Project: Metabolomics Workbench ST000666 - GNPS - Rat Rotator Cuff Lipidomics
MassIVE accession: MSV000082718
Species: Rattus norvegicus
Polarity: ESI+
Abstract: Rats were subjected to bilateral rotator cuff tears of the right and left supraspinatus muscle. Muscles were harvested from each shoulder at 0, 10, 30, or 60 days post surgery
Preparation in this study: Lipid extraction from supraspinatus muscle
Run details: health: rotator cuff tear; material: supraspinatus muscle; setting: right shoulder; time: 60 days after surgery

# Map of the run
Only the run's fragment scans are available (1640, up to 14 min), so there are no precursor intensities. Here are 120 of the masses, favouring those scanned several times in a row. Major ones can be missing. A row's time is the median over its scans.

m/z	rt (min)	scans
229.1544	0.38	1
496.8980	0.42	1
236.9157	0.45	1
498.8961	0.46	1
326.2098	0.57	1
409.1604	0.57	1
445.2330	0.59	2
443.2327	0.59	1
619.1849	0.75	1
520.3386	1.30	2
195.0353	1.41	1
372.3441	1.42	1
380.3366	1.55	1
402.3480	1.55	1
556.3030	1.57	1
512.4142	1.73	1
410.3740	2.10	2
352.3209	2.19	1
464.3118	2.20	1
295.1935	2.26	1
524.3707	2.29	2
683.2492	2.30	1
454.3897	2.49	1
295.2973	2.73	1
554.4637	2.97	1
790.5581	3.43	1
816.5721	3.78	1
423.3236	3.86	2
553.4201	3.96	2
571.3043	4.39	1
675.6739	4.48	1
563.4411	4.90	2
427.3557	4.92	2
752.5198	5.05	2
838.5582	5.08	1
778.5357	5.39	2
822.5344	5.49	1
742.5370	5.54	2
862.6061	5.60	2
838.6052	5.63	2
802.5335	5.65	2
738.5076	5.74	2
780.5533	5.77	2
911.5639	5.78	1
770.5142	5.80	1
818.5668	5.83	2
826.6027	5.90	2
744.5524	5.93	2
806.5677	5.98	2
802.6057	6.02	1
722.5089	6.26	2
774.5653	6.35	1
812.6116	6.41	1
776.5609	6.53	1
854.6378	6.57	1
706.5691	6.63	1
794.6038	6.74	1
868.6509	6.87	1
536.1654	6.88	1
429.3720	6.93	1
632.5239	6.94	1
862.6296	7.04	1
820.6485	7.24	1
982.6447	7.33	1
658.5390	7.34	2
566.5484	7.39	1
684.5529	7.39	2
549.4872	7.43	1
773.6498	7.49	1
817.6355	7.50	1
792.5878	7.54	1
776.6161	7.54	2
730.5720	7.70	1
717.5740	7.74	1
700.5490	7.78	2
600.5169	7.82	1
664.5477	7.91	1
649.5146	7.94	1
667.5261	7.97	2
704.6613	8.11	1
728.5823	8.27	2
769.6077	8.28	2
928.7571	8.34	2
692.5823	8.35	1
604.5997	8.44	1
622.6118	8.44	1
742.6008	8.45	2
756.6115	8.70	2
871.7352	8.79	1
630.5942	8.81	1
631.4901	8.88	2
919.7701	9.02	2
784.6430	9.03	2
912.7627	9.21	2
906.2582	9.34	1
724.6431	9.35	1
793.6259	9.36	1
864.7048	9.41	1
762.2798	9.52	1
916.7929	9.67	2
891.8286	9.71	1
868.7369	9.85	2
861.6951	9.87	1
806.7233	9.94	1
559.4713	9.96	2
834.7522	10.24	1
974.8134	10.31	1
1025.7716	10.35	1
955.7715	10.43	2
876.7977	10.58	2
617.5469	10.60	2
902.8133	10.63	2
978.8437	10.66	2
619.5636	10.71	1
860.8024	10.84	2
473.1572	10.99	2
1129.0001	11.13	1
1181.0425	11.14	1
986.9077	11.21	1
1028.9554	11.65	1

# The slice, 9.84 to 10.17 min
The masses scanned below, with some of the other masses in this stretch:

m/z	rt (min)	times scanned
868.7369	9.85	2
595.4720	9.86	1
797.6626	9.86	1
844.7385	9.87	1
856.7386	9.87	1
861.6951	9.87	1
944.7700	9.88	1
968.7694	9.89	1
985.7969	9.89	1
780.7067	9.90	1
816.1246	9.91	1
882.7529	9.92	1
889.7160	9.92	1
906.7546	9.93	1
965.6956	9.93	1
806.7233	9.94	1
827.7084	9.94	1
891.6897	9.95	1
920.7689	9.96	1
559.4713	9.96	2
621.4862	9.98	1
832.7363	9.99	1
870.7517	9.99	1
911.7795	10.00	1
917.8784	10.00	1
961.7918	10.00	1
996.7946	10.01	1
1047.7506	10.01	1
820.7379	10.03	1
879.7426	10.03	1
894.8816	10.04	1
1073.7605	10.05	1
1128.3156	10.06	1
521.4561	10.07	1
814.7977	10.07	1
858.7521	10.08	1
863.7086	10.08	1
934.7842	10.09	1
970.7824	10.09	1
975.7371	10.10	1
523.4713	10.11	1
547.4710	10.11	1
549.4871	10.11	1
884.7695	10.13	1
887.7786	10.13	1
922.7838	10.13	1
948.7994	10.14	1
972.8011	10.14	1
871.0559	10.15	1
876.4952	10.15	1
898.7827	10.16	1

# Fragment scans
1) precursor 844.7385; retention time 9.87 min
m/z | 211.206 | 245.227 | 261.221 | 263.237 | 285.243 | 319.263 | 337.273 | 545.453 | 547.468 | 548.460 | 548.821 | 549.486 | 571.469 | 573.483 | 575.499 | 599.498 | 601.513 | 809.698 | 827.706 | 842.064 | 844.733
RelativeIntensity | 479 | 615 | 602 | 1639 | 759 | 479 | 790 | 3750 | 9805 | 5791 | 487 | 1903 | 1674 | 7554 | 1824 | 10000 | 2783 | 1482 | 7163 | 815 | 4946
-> Level 3: TG 50:4 | C53H94O6 | [M+NH4]+. Only the total of carbons and double bonds is known.
Annotated peaks: 211.206 = C14H27O+; 245.227 = C18H29+; 261.221 = C18H29O+; 263.237 = C18H31O+; 285.243 = C17H33O3+; 319.263 = C21H35O2+; 337.273 = C21H37O3+; 549.486 = C35H65O4+; 571.469 = C37H63O4+; 809.698 = C53H93O5+ (loss of H2O + NH3); 844.733 = C53H98NO6+ precursor

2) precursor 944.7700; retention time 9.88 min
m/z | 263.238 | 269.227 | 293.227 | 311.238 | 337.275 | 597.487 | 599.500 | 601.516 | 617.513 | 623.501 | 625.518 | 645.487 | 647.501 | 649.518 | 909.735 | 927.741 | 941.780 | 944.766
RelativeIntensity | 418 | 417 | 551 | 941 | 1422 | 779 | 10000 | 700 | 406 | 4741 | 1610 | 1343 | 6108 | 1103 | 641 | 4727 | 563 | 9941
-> [M+NH4]+ of TG 58:10, C61H98O6 (rule-based lipid annotation).
Annotated peaks: 263.238 = C18H31O+; 269.227 = C20H29+; 293.227 = C22H29+; 311.238 = C22H31O+; 337.275 = C21H37O3+; 597.487 = C39H65O4+; 617.513 = C39H69O5+; 623.501 = C41H67O4+; 625.518 = C41H69O4+; 645.487 = C43H65O4+; 647.501 = C43H67O4+; 649.518 = C43H69O4+; 909.735 = C61H97O5+ (loss of H2O + NH3); 927.741 = C61H99O6+ (loss of NH3); 944.766 = C61H102NO6+ precursor

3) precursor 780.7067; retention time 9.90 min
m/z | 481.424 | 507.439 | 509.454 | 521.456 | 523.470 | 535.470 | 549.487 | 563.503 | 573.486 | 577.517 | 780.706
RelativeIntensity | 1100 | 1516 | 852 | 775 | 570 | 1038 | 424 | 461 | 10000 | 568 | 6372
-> Ion formula C48H94NO6+; adduct and structure open.

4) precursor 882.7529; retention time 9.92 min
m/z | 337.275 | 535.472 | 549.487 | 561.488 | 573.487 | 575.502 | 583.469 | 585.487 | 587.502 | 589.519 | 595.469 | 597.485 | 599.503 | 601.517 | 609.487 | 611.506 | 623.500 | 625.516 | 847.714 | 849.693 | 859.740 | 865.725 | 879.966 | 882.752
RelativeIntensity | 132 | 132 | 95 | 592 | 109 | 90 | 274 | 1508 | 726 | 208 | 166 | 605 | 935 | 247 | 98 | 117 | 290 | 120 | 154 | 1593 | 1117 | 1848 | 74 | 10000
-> Level 3: TG 53:6 | C56H96O6 | [M+NH4]+.
Annotated peaks: 337.275 = C21H37O3+; 535.472 = C34H63O4+; 549.487 = C35H65O4+; 561.488 = C36H65O4+; 573.487 = C37H65O4+; 575.502 = C37H67O4+; 583.469 = C38H63O4+; 585.487 = C38H65O4+; 587.502 = C38H67O4+; 589.519 = C38H69O4+; 595.469 = C39H63O4+; 597.485 = C39H65O4+; 599.503 = C39H67O4+; 601.517 = C39H69O4+; 609.487 = C40H65O4+; 611.506 = C40H67O4+; 623.500 = C41H67O4+; 625.516 = C41H69O4+; 847.714 = C56H95O5+ (loss of H2O + NH3); 865.725 = C56H97O6+ (loss of NH3); 882.752 = C56H100NO6+ precursor

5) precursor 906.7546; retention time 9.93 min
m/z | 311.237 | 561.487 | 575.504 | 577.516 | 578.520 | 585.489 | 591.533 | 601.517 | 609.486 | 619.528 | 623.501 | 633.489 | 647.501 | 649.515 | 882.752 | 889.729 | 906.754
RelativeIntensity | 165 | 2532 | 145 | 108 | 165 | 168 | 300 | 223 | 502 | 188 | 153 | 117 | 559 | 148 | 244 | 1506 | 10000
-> Lipid: TG 55:8 (C58H96O6, [M+NH4]+). Sum composition; the individual chains are not resolved.
Annotated peaks: 311.237 = C22H31O+; 561.487 = C36H65O4+; 575.504 = C37H67O4+; 577.516 = C37H69O4+; 585.489 = C38H65O4+; 591.533 = C38H71O4+; 601.517 = C39H69O4+; 609.486 = C40H65O4+; 619.528 = C39H71O5+; 623.501 = C41H67O4+; 633.489 = C42H65O4+; 647.501 = C43H67O4+; 889.729 = C58H97O6+ (loss of NH3); 906.754 = C58H100NO6+ precursor

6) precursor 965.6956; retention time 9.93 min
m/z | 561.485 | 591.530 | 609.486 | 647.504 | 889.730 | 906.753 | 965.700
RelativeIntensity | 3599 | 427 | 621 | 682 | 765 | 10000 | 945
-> Comes out with scan 2, and the two masses fit one molecule, C61H98O6, as [M+NH4]+ there and [M+K]+ here. So this ion is probably C61H98KO6+.

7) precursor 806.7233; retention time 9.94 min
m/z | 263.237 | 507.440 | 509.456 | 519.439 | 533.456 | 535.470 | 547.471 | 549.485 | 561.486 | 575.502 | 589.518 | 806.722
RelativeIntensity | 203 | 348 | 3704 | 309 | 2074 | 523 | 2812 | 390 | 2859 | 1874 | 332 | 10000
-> Lipid: TG 47:2 (C50H92O6, [M+NH4]+). Only the total of carbons and double bonds is known.
Annotated peaks: 263.237 = C18H31O+; 507.440 = C32H59O4+; 509.456 = C32H61O4+; 519.439 = C33H59O4+; 533.456 = C34H61O4+; 535.470 = C34H63O4+; 547.471 = C35H63O4+; 549.485 = C35H65O4+; 561.486 = C36H65O4+; 575.502 = C37H67O4+; 589.518 = C38H69O4+; 806.722 = C50H96NO6+ precursor

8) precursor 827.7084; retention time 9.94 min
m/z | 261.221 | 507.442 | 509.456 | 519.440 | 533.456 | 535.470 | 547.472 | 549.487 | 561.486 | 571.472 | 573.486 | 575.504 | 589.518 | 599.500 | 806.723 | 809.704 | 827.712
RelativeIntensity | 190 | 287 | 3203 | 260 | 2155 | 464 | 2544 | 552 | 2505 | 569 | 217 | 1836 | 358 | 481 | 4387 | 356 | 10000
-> Appears at about the same time as scan 1, and together they fit one molecule, C53H94O6, as [M+NH4]+ there and [M+H]+ here. That would make the ion C53H95O6+.
Annotated peaks: 261.221 = C18H29O+; 507.442 = C32H59O4+; 509.456 = C32H61O4+; 519.440 = C33H59O4+; 533.456 = C34H61O4+; 535.470 = C34H63O4+; 547.472 = C35H63O4+; 549.487 = C35H65O4+; 561.486 = C36H65O4+; 571.472 = C37H63O4+; 573.486 = C37H65O4+; 575.504 = C37H67O4+; 589.518 = C38H69O4+; 599.500 = C39H67O4+; 809.704 = C53H93O5+ (loss of H2O); 827.712 = C53H95O6+ precursor

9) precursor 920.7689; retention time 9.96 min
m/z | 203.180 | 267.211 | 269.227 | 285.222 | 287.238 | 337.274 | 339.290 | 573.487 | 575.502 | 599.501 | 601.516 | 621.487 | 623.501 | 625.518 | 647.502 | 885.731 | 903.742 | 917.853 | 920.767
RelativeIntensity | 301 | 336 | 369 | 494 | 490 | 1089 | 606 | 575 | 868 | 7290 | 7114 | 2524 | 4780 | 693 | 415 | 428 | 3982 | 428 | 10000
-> [M+NH4]+ of TG 56:8, C59H98O6 (rule-based lipid annotation).
Annotated peaks: 203.180 = C15H23+; 267.211 = C20H27+; 269.227 = C20H29+; 285.222 = C20H29O+; 287.238 = C20H31O+; 337.274 = C21H37O3+; 339.290 = C21H39O3+; 573.487 = C37H65O4+; 575.502 = C37H67O4+; 599.501 = C39H67O4+; 601.516 = C39H69O4+; 621.487 = C41H65O4+; 623.501 = C41H67O4+; 625.518 = C41H69O4+; 647.502 = C43H67O4+; 885.731 = C59H97O5+ (loss of H2O + NH3); 903.742 = C59H99O6+ (loss of NH3); 920.767 = C59H102NO6+ precursor

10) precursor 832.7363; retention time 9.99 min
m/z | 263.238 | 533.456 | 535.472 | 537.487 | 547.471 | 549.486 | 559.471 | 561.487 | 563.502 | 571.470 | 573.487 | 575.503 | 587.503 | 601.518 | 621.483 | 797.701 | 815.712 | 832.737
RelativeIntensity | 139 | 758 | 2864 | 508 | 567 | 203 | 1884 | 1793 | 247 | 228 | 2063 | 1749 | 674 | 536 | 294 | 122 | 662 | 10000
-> Lipid: TG 49:3 (C52H94O6, [M+NH4]+). Sum composition; the individual chains are not resolved.
Annotated peaks: 263.238 = C18H31O+; 533.456 = C34H61O4+; 535.472 = C34H63O4+; 537.487 = C34H65O4+; 547.471 = C35H63O4+; 549.486 = C35H65O4+; 559.471 = C36H63O4+; 561.487 = C36H65O4+; 563.502 = C36H67O4+; 573.487 = C37H65O4+; 575.503 = C37H67O4+; 587.503 = C38H67O4+; 601.518 = C39H69O4+; 797.701 = C52H93O5+ (loss of H2O + NH3); 815.712 = C52H95O6+ (loss of NH3); 832.737 = C52H98NO6+ precursor

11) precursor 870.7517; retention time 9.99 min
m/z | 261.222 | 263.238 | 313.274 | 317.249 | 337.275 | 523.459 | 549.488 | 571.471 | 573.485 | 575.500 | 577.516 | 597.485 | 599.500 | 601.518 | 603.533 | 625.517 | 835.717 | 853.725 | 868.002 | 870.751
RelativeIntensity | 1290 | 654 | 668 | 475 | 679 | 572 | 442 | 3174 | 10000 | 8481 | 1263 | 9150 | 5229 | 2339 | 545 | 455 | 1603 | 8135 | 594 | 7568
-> Level 3: TG 52:5 | C55H96O6 | [M+NH4]+. Only the total of carbons and double bonds is known.
Annotated peaks: 261.222 = C18H29O+; 263.238 = C18H31O+; 313.274 = C19H37O3+; 317.249 = C21H33O2+; 337.275 = C21H37O3+; 549.488 = C35H65O4+; 571.471 = C37H63O4+; 597.485 = C39H65O4+; 599.500 = C39H67O4+; 601.518 = C39H69O4+; 603.533 = C39H71O4+; 625.517 = C41H69O4+; 835.717 = C55H95O5+ (loss of H2O + NH3); 853.725 = C55H97O6+ (loss of NH3); 870.751 = C55H100NO6+ precursor

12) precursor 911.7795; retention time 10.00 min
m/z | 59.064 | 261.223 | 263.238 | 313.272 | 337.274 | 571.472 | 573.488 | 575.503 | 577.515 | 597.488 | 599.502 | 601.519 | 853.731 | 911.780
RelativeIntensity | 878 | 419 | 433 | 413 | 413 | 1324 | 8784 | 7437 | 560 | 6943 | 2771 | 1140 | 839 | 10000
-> Ion formula C57H103N2O6+; adduct and structure open. This ion alone may not settle the call. Confidence 0.98.
Annotated peaks: 261.223 = C18H29O+; 263.238 = C18H31O+; 313.272 = C19H37O3+; 337.274 = C21H37O3+; 571.472 = C37H63O4+; 573.488 = C37H65O4+; 577.515 = C32H69N2O6+; 853.731 = C55H97O6+ (loss of C2H6N2); 911.780 = C57H103N2O6+ precursor

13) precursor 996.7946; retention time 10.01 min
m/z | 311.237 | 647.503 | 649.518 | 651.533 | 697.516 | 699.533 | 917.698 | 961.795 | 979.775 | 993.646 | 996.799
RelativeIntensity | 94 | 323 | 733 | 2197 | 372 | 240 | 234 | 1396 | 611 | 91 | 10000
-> triacylglycerol; TG 62:12; C65H102O6; [M+NH4]+. Sum composition; the individual chains are not resolved.
Annotated peaks: 311.237 = C22H31O+; 647.503 = C43H67O4+; 649.518 = C43H69O4+; 651.533 = C43H71O4+; 697.516 = C47H69O4+; 699.533 = C47H71O4+; 979.775 = C65H103O6+ (loss of NH3); 996.799 = C65H106NO6+ precursor

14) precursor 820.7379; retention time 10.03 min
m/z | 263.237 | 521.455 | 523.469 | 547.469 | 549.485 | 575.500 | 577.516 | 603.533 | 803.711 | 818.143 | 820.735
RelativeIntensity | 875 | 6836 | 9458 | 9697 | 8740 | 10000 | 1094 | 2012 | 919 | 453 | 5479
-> triacylglycerol; TG 48:2; C51H94O6; [M+NH4]+. Only the total of carbons and double bonds is known.
Annotated peaks: 263.237 = C18H31O+; 521.455 = C33H61O4+; 549.485 = C35H65O4+; 603.533 = C39H71O4+; 803.711 = C51H95O6+ (loss of NH3); 820.735 = C51H98NO6+ precursor

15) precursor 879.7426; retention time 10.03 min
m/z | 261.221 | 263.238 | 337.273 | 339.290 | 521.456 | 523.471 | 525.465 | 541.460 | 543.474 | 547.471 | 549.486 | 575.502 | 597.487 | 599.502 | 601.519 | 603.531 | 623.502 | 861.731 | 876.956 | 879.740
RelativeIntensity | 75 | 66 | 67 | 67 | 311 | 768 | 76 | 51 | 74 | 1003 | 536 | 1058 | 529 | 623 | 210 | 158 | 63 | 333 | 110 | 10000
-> Ion formula probably C57H99O6+.
Annotated peaks: 261.221 = C18H29O+; 263.238 = C18H31O+; 337.273 = C21H37O3+; 339.290 = C21H39O3+; 521.456 = C33H61O4+; 523.471 = C33H63O4+; 525.465 = C36H61O2+; 541.460 = C36H61O3+; 547.471 = C35H63O4+; 549.486 = C35H65O4+; 575.502 = C37H67O4+; 597.487 = C39H65O4+; 599.502 = C39H67O4+; 601.519 = C39H69O4+; 623.502 = C41H67O4+; 861.731 = C57H97O5+ (loss of H2O); 879.740 = C57H99O6+ precursor

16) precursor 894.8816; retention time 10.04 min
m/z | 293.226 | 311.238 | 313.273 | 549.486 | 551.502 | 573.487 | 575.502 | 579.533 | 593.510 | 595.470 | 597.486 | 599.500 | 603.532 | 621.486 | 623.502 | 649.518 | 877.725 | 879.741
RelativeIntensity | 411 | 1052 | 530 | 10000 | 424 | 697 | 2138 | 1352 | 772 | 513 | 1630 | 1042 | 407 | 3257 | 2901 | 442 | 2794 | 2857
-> Ion formula probably C57H116NO5+.

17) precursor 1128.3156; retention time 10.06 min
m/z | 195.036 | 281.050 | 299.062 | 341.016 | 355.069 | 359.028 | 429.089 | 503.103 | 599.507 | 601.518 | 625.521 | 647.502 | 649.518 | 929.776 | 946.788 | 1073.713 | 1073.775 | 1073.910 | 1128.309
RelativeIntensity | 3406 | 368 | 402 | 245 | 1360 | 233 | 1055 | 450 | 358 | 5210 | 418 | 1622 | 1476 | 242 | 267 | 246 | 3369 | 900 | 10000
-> Likely siloxane background ion. This scan alone may not settle the call. Confidence 0.93.

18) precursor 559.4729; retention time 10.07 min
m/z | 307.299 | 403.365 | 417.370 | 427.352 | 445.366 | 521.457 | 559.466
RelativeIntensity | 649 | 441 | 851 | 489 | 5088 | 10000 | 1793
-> Candidate ion formulas, none certain: C36H63O4+, score 0.40.

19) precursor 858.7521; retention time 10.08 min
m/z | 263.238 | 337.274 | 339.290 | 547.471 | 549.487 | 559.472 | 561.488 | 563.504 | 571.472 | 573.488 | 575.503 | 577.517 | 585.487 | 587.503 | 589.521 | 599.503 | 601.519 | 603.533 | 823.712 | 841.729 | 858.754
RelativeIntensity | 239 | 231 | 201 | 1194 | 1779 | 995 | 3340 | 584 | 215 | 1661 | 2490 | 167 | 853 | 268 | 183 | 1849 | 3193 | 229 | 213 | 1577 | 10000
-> Level 3: TG 51:4 | C54H96O6 | [M+NH4]+.
Annotated peaks: 263.238 = C18H31O+; 337.274 = C21H37O3+; 339.290 = C21H39O3+; 547.471 = C35H63O4+; 549.487 = C35H65O4+; 559.472 = C36H63O4+; 561.488 = C36H65O4+; 563.504 = C36H67O4+; 571.472 = C37H63O4+; 573.488 = C37H65O4+; 575.503 = C37H67O4+; 577.517 = C37H69O4+; 585.487 = C38H65O4+; 587.503 = C38H67O4+; 589.521 = C38H69O4+; 599.503 = C39H67O4+; 601.519 = C39H69O4+; 603.533 = C39H71O4+; 841.729 = C54H97O6+ (loss of NH3); 858.754 = C54H100NO6+ precursor

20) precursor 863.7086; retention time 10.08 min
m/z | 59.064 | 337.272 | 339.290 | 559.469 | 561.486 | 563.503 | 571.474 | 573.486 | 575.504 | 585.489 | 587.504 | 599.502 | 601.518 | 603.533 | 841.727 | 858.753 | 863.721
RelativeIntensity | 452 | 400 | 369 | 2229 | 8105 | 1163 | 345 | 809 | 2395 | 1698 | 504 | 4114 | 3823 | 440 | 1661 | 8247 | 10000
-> Comes out with scan 19, and together they fit one molecule, C54H96O6, as [M+NH4]+ there and [M+Na]+ here. The ion is then C54H96NaO6+.
Annotated peaks: 337.272 = C19H38NaO3+; 339.290 = C21H39O3+; 559.469 = C34H64NaO4+; 863.721 = C54H96NaO6+ precursor

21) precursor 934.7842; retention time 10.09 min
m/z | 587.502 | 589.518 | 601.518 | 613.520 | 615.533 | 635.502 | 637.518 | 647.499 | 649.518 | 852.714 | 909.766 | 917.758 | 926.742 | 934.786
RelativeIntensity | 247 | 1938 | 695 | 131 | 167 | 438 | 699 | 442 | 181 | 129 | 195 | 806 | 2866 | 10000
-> Lipid: TG 57:8 (C60H100O6, [M+NH4]+).
Annotated peaks: 587.502 = C38H67O4+; 589.518 = C38H69O4+; 601.518 = C39H69O4+; 613.520 = C40H69O4+; 615.533 = C40H71O4+; 635.502 = C42H67O4+; 637.518 = C42H69O4+; 649.518 = C43H69O4+; 917.758 = C60H101O6+ (loss of NH3); 934.786 = C60H104NO6+ precursor

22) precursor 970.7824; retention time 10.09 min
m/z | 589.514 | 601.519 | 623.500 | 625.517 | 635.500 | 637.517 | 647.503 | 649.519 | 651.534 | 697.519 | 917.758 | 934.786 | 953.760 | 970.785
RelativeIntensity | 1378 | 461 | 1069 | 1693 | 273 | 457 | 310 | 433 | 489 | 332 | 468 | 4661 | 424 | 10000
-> Ion formula C61H105NNaO6+; adduct and structure open. This ion alone may not settle the call. Confidence 0.97.
Annotated peaks: 589.514 = C36H70NaO4+; 635.500 = C40H68NaO4+; 697.519 = C45H70NaO4+; 953.760 = C61H102NaO6+ (loss of NH3); 970.785 = C61H105NNaO6+ precursor

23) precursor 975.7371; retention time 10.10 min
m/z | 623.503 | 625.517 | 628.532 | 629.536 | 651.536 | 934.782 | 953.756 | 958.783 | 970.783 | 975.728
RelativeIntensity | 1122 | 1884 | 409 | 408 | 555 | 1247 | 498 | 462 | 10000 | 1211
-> Ion formula probably C63H100NaO6+.

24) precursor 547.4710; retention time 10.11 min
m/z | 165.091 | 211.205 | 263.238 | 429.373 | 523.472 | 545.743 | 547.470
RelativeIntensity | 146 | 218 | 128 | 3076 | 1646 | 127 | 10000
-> Candidate ion formulas, none certain: C35H63O4+, score 0.85. Top candidate: [M+H]+ of C35H62O4. If C35H63O4+: fragment formulas: 429.373 C29H49O2+, 263.238 C18H31O+, 211.205 C14H27O+, 165.091 C10H13O2+.

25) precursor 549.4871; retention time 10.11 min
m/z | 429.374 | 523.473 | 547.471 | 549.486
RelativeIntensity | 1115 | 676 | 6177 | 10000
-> Candidate ion formulas, none certain: C36H61N4+, score 0.08.

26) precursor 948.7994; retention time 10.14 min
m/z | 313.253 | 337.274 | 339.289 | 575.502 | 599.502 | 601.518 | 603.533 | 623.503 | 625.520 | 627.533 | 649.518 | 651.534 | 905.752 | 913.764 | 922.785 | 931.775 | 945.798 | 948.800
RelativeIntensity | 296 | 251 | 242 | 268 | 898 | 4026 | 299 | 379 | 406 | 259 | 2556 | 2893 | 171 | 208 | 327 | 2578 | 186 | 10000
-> Level 3: TG 58:8 | C61H102O6 | [M+NH4]+.
Annotated peaks: 313.253 = C22H33O+; 337.274 = C21H37O3+; 339.289 = C21H39O3+; 575.502 = C37H67O4+; 599.502 = C39H67O4+; 601.518 = C39H69O4+; 603.533 = C39H71O4+; 623.503 = C41H67O4+; 625.520 = C41H69O4+; 627.533 = C41H71O4+; 649.518 = C43H69O4+; 651.534 = C43H71O4+; 913.764 = C61H101O5+ (loss of H2O + NH3); 922.785 = C59H104NO6+ (loss of C2H2); 931.775 = C61H103O6+ (loss of NH3); 948.800 = C61H106NO6+ precursor

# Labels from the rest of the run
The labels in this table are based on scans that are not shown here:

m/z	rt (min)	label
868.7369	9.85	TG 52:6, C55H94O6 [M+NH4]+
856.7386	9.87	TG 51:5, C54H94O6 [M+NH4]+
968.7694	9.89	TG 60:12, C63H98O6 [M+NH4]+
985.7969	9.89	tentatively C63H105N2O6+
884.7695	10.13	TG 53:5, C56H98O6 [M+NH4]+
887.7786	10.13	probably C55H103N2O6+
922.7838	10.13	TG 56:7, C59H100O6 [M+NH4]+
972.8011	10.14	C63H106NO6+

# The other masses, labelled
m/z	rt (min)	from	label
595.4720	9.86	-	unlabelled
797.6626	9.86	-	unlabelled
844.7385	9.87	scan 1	TG 50:4, C53H94O6 [M+NH4]+
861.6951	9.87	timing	probably [M+Na]+ of the molecule that gives 856.7386 (TG 51:5)
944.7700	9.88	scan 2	TG 58:10, C61H98O6 [M+NH4]+
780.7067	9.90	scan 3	probably C48H94NO6+
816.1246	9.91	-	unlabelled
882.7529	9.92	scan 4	TG 53:6, C56H96O6 [M+NH4]+
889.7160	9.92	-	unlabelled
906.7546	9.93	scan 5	TG 55:8, C58H96O6 [M+NH4]+
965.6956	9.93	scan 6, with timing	probably [M+K]+ of the molecule that gives 944.7700 (TG 58:10)
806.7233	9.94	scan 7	TG 47:2, C50H92O6 [M+NH4]+
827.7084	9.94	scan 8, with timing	probably [M+H]+ of the molecule that gives 844.7385 (TG 50:4)
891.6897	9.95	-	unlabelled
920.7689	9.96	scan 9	TG 56:8, C59H98O6 [M+NH4]+
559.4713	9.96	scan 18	unlabelled
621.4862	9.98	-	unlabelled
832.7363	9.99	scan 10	TG 49:3, C52H94O6 [M+NH4]+
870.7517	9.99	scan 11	TG 52:5, C55H96O6 [M+NH4]+
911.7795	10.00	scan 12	probably C57H103N2O6+
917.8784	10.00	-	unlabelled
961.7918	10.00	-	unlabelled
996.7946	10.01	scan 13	TG 62:12, C65H102O6 [M+NH4]+
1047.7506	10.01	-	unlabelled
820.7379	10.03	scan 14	TG 48:2, C51H94O6 [M+NH4]+
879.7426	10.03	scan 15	tentatively C57H99O6+
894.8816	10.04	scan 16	tentatively C57H116NO5+
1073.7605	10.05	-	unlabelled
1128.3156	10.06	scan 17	probably a siloxane background ion
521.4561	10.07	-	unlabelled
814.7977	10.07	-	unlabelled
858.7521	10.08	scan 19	TG 51:4, C54H96O6 [M+NH4]+
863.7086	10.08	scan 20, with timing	probably [M+Na]+ of the molecule that gives 858.7521 (TG 51:4)
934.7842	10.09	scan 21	TG 57:8, C60H100O6 [M+NH4]+
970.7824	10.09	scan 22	probably C61H105NNaO6+
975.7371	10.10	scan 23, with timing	tentatively C63H100NaO6+, though it may just be [M+2Na-H]+ of the molecule that gives 948.7994 (TG 58:8)
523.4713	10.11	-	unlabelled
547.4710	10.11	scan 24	unlabelled
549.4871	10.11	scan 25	unlabelled
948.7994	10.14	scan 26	TG 58:8, C61H102O6 [M+NH4]+
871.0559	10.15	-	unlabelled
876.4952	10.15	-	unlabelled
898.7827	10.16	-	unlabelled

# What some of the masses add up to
- At 9.87 min, 2 masses probably come from one molecule, TG 50:4 (C53H94O6): 844.7385 [M+NH4]+ and 827.7084 [M+H]+.
- At 9.87 min, 2 masses probably come from one molecule, TG 51:5 (C54H94O6): 856.7386 [M+NH4]+ and 861.6951 [M+Na]+.
- At 9.88 min, 2 masses probably come from one molecule, TG 58:10 (C61H98O6): 944.7700 [M+NH4]+ and 965.6956 [M+K]+.
- At 10.08 min, 2 masses probably come from one molecule, TG 51:4 (C54H96O6): 858.7521 [M+NH4]+ and 863.7086 [M+Na]+.